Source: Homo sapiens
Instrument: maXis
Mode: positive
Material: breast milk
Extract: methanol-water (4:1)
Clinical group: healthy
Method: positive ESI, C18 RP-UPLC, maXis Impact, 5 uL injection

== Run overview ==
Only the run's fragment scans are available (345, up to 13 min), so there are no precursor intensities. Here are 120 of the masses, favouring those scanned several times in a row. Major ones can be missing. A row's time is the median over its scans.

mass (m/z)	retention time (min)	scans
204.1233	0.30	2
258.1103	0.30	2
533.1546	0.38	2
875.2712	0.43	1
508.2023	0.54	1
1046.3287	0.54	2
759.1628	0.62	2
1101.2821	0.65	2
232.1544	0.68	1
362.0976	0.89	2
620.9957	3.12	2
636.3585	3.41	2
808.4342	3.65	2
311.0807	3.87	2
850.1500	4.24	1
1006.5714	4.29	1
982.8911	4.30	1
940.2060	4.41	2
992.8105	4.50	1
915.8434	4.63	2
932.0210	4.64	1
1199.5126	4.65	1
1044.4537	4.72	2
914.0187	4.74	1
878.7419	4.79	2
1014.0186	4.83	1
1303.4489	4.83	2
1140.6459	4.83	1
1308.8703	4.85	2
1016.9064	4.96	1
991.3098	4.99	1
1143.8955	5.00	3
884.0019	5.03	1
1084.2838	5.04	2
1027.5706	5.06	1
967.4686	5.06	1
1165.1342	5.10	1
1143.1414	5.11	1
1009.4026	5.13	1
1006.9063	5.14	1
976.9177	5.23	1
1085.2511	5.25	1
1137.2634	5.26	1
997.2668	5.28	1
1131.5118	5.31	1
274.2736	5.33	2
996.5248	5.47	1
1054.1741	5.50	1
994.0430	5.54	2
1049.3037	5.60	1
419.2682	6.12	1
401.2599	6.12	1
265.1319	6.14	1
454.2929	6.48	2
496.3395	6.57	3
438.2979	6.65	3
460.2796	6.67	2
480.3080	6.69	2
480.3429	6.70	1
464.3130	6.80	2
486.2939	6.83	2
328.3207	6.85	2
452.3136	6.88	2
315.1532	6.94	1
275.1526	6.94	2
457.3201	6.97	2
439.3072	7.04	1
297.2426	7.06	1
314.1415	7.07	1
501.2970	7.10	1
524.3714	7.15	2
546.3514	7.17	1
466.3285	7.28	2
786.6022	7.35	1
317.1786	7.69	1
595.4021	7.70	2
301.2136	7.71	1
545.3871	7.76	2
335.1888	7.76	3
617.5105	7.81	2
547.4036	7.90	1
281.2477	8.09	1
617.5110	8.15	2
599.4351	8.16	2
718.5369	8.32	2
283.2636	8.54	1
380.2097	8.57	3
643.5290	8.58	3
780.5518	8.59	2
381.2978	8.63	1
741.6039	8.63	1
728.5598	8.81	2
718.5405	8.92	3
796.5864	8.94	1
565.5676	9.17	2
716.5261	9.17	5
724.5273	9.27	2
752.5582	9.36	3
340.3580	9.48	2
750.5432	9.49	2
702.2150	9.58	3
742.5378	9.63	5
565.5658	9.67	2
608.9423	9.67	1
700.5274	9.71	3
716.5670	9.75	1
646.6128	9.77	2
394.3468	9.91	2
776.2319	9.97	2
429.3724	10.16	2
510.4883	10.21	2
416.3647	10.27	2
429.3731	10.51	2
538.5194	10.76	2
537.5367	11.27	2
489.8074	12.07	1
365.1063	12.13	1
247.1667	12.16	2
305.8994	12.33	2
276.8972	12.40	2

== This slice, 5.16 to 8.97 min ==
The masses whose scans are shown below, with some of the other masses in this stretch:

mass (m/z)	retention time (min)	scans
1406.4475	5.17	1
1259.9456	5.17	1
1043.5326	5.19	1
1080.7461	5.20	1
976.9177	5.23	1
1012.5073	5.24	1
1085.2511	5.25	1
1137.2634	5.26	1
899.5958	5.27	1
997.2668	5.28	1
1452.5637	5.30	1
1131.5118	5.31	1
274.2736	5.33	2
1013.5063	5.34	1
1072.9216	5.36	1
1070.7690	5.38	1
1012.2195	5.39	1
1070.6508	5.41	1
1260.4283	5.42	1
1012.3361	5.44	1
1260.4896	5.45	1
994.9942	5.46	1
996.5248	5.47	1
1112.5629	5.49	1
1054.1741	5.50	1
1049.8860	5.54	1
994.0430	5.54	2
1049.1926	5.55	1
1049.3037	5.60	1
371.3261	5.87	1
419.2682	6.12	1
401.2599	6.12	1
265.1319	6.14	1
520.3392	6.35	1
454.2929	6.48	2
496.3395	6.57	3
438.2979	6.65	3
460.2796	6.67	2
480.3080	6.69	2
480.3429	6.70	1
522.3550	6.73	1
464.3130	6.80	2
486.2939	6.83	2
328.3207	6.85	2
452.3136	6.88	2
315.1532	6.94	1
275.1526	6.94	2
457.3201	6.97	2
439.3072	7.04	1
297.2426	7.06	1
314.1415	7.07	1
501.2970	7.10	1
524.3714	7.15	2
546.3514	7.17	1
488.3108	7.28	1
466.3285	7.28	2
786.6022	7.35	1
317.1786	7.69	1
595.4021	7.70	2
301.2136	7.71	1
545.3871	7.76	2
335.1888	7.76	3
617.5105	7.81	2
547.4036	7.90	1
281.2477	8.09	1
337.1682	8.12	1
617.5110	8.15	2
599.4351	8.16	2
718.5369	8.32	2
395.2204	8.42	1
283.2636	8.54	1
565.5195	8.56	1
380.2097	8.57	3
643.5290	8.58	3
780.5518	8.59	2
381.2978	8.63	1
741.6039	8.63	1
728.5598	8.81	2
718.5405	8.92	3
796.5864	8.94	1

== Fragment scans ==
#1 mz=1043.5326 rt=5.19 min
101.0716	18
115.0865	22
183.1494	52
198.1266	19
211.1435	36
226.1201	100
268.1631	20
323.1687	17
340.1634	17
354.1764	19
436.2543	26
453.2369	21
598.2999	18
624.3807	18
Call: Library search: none. No confident formula. Fragments with one fitting formula: 115.0865 C5H11N2O+, 101.0716 C4H9N2O+.

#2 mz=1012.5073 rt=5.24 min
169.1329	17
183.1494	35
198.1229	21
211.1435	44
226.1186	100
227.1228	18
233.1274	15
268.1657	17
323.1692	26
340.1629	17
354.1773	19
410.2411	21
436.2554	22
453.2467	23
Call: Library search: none. No confident formula.

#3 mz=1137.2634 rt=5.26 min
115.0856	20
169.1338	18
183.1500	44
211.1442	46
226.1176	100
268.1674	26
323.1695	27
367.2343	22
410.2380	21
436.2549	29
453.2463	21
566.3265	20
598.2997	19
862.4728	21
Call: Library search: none. No confident formula. Fragments with one fitting formula: 169.1338 C9H17N2O+.

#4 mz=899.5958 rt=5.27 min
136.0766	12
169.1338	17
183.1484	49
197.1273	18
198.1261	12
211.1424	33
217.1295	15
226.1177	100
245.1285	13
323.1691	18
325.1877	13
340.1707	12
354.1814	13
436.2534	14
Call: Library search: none. No confident formula. Fragments with one fitting formula: 169.1338 C9H17N2O+.

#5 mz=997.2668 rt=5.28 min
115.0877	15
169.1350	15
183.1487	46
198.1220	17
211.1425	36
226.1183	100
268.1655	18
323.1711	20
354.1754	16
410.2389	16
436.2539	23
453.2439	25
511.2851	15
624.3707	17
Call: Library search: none. No confident formula.

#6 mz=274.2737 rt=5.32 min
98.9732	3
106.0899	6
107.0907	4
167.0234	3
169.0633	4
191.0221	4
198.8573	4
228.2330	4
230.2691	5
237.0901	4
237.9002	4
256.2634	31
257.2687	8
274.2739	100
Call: Best ion formula, uncertain: C16H36NO2+.

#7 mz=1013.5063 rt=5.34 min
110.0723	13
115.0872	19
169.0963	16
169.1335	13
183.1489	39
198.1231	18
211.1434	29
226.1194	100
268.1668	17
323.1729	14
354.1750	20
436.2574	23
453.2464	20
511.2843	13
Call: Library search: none. No confident formula. Fragments with one fitting formula: 169.1335 C9H17N2O+, 115.0872 C5H11N2O+.

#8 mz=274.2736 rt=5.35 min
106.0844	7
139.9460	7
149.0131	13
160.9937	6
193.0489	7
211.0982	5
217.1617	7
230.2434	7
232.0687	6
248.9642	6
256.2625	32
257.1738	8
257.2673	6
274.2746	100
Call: Ion C16H36NO2+, likely [M+H]+ of C16H35NO2; structure open.

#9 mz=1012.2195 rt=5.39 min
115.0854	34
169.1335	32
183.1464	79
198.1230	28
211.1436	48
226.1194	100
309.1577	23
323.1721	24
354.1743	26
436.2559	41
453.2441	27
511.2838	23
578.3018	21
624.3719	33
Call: Best ion formula, uncertain: C32H53N7O22P3S+. (p = 0.52).
Annotated peaks:
m/z 169.1335 C9H17N2O+

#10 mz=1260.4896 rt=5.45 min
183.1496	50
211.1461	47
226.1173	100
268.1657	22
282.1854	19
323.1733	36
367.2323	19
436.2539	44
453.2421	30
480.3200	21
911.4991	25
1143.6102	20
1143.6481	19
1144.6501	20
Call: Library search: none. No confident formula.

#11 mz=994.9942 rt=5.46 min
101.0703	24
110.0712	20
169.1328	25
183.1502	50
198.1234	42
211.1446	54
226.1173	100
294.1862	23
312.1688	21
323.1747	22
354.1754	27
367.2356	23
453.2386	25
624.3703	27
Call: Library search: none. No confident formula. Fragments with one fitting formula: 110.0712 C5H8N3+, 101.0703 C4H9N2O+.

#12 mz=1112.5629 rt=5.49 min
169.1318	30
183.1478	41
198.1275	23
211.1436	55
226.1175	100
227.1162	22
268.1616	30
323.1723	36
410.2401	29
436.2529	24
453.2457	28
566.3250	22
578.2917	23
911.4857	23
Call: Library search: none. No confident formula.

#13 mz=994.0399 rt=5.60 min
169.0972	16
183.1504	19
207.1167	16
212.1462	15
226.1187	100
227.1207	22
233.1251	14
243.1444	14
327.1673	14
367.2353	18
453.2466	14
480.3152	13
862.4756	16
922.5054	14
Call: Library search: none. No confident formula. Fragments with one fitting formula: 169.0972 C8H13N2O2+.

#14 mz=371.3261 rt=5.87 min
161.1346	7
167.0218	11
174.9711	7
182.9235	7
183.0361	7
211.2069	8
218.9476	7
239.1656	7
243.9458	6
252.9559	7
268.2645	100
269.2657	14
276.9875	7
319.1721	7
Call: Best ion formula, uncertain: C21H43N2O3+. (p = 0.56).
Annotated peaks:
m/z 268.2645 C17H34NO+

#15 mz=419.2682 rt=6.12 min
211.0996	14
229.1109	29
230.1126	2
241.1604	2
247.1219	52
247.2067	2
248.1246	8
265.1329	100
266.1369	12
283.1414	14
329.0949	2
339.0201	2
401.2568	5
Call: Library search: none. Formula candidates: C19H39N4O4S+, score 0.10.

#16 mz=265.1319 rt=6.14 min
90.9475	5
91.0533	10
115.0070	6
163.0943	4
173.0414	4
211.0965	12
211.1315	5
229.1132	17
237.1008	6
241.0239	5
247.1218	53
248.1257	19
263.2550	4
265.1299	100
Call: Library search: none. No confident formula. Precursor loses H2O to 247.1218, C2H4 to 237.1008.

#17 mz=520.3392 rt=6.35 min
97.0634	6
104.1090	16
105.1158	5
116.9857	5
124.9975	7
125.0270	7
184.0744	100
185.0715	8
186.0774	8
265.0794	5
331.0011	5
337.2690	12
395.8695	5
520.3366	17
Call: Composition C26H51NO7P+; not identified further.

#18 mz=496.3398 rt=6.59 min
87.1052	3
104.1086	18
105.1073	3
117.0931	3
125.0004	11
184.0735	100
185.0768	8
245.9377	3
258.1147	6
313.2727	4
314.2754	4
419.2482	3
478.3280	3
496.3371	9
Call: Composition C24H51NO7P+; not identified further. (p = 0.98). Class: Glycerophospholipids. A better scan would help confirm this.
Annotated peaks:
m/z 125.0004 C2H6O4P+
m/z 184.0735 C5H15NO4P+
m/z 313.2727 C19H37O3+
m/z 496.3371 C24H51NO7P+ (precursor)

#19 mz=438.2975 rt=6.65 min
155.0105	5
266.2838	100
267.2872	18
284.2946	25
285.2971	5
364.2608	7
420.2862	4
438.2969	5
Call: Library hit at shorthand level: LPE O-16:1 | C21H44NO6P | [M+H]+. The chain is known only by its carbons and double bonds. (ether lysophosphatidylethanolamine).
Annotated peaks:
m/z 155.0105 C3H8O5P+
m/z 266.2838 C18H36N+
m/z 284.2946 C18H38NO+
m/z 364.2608 C18H39NO4P+
m/z 420.2862 C21H43NO5P+
m/z 438.2969 C21H45NO6P+ (precursor)

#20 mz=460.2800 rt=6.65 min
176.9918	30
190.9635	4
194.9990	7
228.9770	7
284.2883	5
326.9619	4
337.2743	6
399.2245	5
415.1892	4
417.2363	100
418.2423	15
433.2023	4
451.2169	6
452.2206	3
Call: Appears at about the same time as scan 19, and the two masses fit one molecule, C21H44NO6P, as [M+H]+ there and [M+Na]+ here. Tentatively the lipid LPE O-16:1 (C21H44NO6P, [M+Na]+). (p = 0.51).
Annotated peaks:
m/z 176.9918 C3H7NaO5P+
m/z 417.2363 C19H39NaO6P+

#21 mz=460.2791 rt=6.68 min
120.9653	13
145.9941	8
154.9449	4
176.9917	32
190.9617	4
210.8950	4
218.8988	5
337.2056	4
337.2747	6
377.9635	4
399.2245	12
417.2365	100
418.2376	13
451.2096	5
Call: Elutes with scan 19, and together they fit one molecule, C21H44NO6P, as [M+H]+ there and [M+Na]+ here. Tentatively the lipid LPE O-16:1 (C21H44NO6P, [M+Na]+). A better scan would help confirm this. (p = 0.61).
Annotated peaks:
m/z 176.9917 C3H7NaO5P+
m/z 417.2365 C19H39NaO6P+

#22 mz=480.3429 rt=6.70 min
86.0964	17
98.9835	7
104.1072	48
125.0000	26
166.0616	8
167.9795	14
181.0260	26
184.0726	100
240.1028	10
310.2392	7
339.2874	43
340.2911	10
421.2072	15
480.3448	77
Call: Ion C24H51NO6P+, likely [M+H]+ of C24H50NO6P; structure open. (p = 0.90). Class: Glycerophospholipids.
Annotated peaks:
m/z 86.0964 C5H12N+
m/z 98.9835 H4O4P+
m/z 104.1072 C5H14NO+
m/z 125.0000 C2H6O4P+
m/z 181.0260 C5H10O5P+
m/z 184.0726 C5H15NO4P+
m/z 480.3448 C24H51NO6P+ (precursor)

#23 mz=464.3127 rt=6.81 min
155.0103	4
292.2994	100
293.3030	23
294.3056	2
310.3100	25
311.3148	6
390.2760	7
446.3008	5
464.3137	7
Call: C23H46NO6P, seen as [M+H]+: LPE O-18:2. Class: ether lysophosphatidylethanolamine.
Annotated peaks:
m/z 155.0103 C3H8O5P+
m/z 292.2994 C20H38N+
m/z 310.3100 C20H40NO+
m/z 390.2760 C20H41NO4P+
m/z 446.3008 C23H45NO5P+
m/z 464.3137 C23H47NO6P+ (precursor)

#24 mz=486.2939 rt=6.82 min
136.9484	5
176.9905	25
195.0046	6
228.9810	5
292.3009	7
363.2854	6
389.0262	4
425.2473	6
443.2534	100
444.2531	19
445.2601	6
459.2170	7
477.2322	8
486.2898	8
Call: Comes out with scan 23, and the two masses fit one molecule, C23H46NO6P, as [M+H]+ there and [M+Na]+ here. Tentatively the lipid LPE O-18:2 (C23H46NO6P, [M+Na]+). A better scan would help confirm this. (p = 0.55).
Annotated peaks:
m/z 292.3009 C20H38N+
m/z 363.2854 C21H40NaO3+
m/z 443.2534 C21H41NaO6P+
m/z 486.2898 C23H46NNaO6P+ (precursor)

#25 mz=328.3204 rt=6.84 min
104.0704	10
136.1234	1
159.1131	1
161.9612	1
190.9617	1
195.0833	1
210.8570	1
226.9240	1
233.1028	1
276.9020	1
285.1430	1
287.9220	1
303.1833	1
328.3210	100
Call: Best ion formula, uncertain: C20H42NO2+. (p = 0.86).
Annotated peaks:
m/z 104.0704 C4H10NO2+
m/z 328.3210 C20H42NO2+ (precursor)

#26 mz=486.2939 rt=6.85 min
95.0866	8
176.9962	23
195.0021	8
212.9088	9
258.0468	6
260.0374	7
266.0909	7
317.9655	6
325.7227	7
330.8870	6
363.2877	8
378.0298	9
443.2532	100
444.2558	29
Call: Appears at about the same time as scan 23, and the two masses fit one molecule, C23H46NO6P, as [M+H]+ there and [M+Na]+ here. Tentatively the lipid LPE O-18:2 (C23H46NO6P, [M+Na]+). (p = 0.56).
Annotated peaks:
m/z 195.0021 C3H9NaO6P+
m/z 363.2877 C21H40NaO3+
m/z 443.2532 C21H41NaO6P+

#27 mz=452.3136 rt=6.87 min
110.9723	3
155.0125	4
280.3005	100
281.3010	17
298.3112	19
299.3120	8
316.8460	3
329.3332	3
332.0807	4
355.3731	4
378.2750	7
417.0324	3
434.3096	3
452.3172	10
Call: Best ion formula, uncertain: C22H47NO6P+. A better scan would help confirm this. (p = 0.78).
Annotated peaks:
m/z 280.3005 C19H38N+
m/z 298.3112 C19H40NO+
m/z 378.2750 C19H41NO4P+
m/z 452.3172 C22H47NO6P+ (precursor)

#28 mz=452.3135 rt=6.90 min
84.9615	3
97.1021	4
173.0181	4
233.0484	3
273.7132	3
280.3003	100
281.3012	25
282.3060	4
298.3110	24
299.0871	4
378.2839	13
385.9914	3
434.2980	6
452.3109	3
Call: Best ion formula, uncertain: C22H47NO6P+. A better scan would help confirm this. (p = 0.78).
Annotated peaks:
m/z 97.1021 C7H13+
m/z 280.3003 C19H38N+
m/z 298.3110 C19H40NO+
m/z 452.3109 C22H47NO6P+ (precursor)

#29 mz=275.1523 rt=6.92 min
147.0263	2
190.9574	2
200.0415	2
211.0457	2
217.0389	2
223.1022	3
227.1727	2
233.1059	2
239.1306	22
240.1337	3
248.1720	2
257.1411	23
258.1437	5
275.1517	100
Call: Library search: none. Formula candidates: C13H24ClN2O2+, score 0.14. Precursor loses H2O to 257.1411, 2 H2O to 239.1306.

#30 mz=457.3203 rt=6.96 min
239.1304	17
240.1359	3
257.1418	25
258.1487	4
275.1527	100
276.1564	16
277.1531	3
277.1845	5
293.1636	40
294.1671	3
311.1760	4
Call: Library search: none. Formula candidates: C24H46N2O4P+, score 0.11.

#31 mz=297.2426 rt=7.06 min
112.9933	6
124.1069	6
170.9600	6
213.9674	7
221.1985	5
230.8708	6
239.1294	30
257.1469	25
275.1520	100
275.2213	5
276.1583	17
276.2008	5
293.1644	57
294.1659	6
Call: Best ion formula, uncertain: C18H33O3+. A better scan would help confirm this. Some main peaks are unassigned, so the spectrum may be mixed.

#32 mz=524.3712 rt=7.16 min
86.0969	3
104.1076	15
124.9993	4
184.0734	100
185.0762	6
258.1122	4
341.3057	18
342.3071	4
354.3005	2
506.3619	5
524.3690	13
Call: [M+H]+ of LPC 18:0, C26H54NO7P (rule-based lipid annotation). The spectrum gives chain length, not branching or attachment site.
Annotated peaks:
m/z 104.1076 C5H14NO+
m/z 184.0734 C5H15NO4P+
m/z 341.3057 C21H41O3+
m/z 506.3619 C26H53NO6P+
m/z 524.3690 C26H55NO7P+ (precursor)

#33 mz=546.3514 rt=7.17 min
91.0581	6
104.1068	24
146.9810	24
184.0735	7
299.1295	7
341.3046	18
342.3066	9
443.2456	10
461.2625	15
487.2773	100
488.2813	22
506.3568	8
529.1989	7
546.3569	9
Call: Appears at about the same time as scan 32, and together they fit one molecule, C26H54NO7P, as [M+H]+ there and [M+Na]+ here. Tentatively the lipid LPC 18:0 (C26H54NO7P, [M+Na]+). (p = 0.51).
Annotated peaks:
m/z 104.1068 C5H14NO+
m/z 146.9810 C2H5NaO4P+
m/z 341.3046 C21H41O3+
m/z 461.2625 C21H43NaO7P+
m/z 487.2773 C23H45NaO7P+
m/z 546.3569 C26H54NNaO7P+ (precursor)

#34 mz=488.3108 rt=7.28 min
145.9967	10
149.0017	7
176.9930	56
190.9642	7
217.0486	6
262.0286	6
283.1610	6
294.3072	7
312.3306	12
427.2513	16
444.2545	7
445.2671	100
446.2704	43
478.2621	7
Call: Tentatively the lipid LPE O-18:1 (C23H48NO6P, [M+Na]+). A better scan would help confirm this. (p = 0.61).
Annotated peaks:
m/z 145.9967 C2H6NNaO3P+
m/z 176.9930 C3H7NaO5P+
m/z 445.2671 C21H43NaO6P+

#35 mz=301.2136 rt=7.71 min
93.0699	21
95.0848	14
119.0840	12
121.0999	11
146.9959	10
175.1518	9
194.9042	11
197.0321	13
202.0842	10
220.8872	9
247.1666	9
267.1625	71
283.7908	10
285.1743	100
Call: Best ion formula, uncertain: C18H30NaO2+. A better scan would help confirm this. Some main peaks are unassigned, so the spectrum may be mixed.

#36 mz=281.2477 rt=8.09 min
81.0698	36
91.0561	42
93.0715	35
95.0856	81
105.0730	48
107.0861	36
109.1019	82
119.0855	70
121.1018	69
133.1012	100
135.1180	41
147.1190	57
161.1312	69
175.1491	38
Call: Composition C18H33O2+; not identified further. A better scan would help confirm this. (p = 0.98).
Annotated peaks:
m/z 81.0698 C6H9+
m/z 95.0856 C7H11+
m/z 107.0861 C8H11+
m/z 109.1019 C8H13+
m/z 119.0855 C9H11+
m/z 121.1018 C9H13+
m/z 133.1012 C10H13+

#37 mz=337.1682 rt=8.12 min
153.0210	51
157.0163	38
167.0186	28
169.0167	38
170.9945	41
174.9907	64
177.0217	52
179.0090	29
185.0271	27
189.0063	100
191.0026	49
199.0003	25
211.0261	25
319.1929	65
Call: Likely metal adduct ion. A better scan would help confirm this. (p = 0.60)

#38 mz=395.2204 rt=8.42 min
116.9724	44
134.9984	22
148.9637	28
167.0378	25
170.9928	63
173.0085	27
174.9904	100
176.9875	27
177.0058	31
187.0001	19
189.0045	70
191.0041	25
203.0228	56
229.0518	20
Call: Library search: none. No confident formula. Fragments with one fitting formula: 173.0085 C6H5O6+.

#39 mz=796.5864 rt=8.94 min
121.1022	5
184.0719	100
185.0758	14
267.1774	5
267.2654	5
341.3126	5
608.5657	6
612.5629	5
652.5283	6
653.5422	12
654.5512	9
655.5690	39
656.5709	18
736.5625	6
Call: Composition C45H83NO8P+; not identified further.

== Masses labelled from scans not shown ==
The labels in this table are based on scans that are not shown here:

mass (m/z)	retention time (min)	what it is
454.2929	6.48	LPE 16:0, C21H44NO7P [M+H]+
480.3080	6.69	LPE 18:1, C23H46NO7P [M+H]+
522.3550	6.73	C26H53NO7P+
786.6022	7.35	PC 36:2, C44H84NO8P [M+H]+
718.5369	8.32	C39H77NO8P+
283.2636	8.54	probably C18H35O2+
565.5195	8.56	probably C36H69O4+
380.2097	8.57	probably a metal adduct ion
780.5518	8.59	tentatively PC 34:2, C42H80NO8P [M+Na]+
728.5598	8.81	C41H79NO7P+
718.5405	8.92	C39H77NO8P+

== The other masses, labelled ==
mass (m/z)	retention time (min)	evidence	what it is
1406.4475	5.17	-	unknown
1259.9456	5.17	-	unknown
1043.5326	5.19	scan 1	unknown
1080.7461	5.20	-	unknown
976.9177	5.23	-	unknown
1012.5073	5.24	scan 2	unknown
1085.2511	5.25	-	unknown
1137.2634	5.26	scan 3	unknown
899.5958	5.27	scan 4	unknown
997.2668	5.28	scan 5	unknown
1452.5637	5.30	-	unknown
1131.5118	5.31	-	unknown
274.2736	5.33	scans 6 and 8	probably C16H35NO2 [M+H]+
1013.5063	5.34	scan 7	unknown
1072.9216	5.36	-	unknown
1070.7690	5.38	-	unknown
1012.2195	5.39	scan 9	tentatively C32H53N7O22P3S+
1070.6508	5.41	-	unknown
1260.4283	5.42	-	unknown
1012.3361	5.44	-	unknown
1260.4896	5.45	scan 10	unknown
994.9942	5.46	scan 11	unknown
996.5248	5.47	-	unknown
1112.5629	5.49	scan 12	unknown
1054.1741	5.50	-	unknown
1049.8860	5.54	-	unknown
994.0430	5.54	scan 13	unknown
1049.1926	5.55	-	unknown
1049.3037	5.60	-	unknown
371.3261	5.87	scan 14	tentatively C21H43N2O3+
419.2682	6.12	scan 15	unknown
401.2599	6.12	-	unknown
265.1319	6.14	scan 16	unknown
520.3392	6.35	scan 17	probably C26H51NO7P+
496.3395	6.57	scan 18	probably C24H51NO7P+
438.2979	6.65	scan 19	putatively LPE O-16:1, C21H44NO6P [M+H]+
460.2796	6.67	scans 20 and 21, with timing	probably [M+Na]+ of the molecule that gives 438.2979 (putatively LPE O-16:1)
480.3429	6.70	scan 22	probably C24H50NO6P [M+H]+
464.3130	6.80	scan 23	putatively LPE O-18:2, C23H46NO6P [M+H]+
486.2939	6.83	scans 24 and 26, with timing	probably [M+Na]+ of the molecule that gives 464.3130 (putatively LPE O-18:2)
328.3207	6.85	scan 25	tentatively C20H42NO2+
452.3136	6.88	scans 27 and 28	tentatively C22H47NO6P+
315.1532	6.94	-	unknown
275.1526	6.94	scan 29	unknown
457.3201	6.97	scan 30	unknown
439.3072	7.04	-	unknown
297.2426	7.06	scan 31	tentatively C18H33O3+ (the spectrum may be mixed)
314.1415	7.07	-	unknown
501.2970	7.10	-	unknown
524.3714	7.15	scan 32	LPC 18:0, C26H54NO7P [M+H]+
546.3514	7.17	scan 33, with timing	probably [M+Na]+ of the molecule that gives 524.3714 (LPC 18:0)
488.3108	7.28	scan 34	tentatively LPE O-18:1, C23H48NO6P [M+Na]+
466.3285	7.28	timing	probably [M+H]+ of the molecule that gives 488.3108 (tentatively LPE O-18:1)
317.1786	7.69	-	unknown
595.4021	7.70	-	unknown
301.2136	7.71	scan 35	tentatively C18H30NaO2+ (the spectrum may be mixed)
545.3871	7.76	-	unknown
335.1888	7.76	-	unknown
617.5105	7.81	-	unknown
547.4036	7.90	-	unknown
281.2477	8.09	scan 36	probably C18H33O2+
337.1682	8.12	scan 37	probably a metal adduct ion
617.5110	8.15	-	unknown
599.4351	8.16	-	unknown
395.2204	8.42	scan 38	unknown
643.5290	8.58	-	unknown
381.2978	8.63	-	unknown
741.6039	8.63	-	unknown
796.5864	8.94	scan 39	probably C45H83NO8P+

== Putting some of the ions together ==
- At 6.65 min, 2 masses probably come from one molecule, putatively LPE O-16:1 (C21H44NO6P): 438.2979 [M+H]+ and 460.2796 [M+Na]+.
- At 6.80 min, 2 masses probably come from one molecule, putatively LPE O-18:2 (C23H46NO6P): 464.3130 [M+H]+ and 486.2939 [M+Na]+.
- At 7.15 min, 2 masses probably come from one molecule, LPC 18:0 (C26H54NO7P): 524.3714 [M+H]+ and 546.3514 [M+Na]+.
- At 7.28 min, 2 masses probably come from one molecule, tentatively LPE O-18:1 (C23H48NO6P): 488.3108 [M+Na]+ and 466.3285 [M+H]+.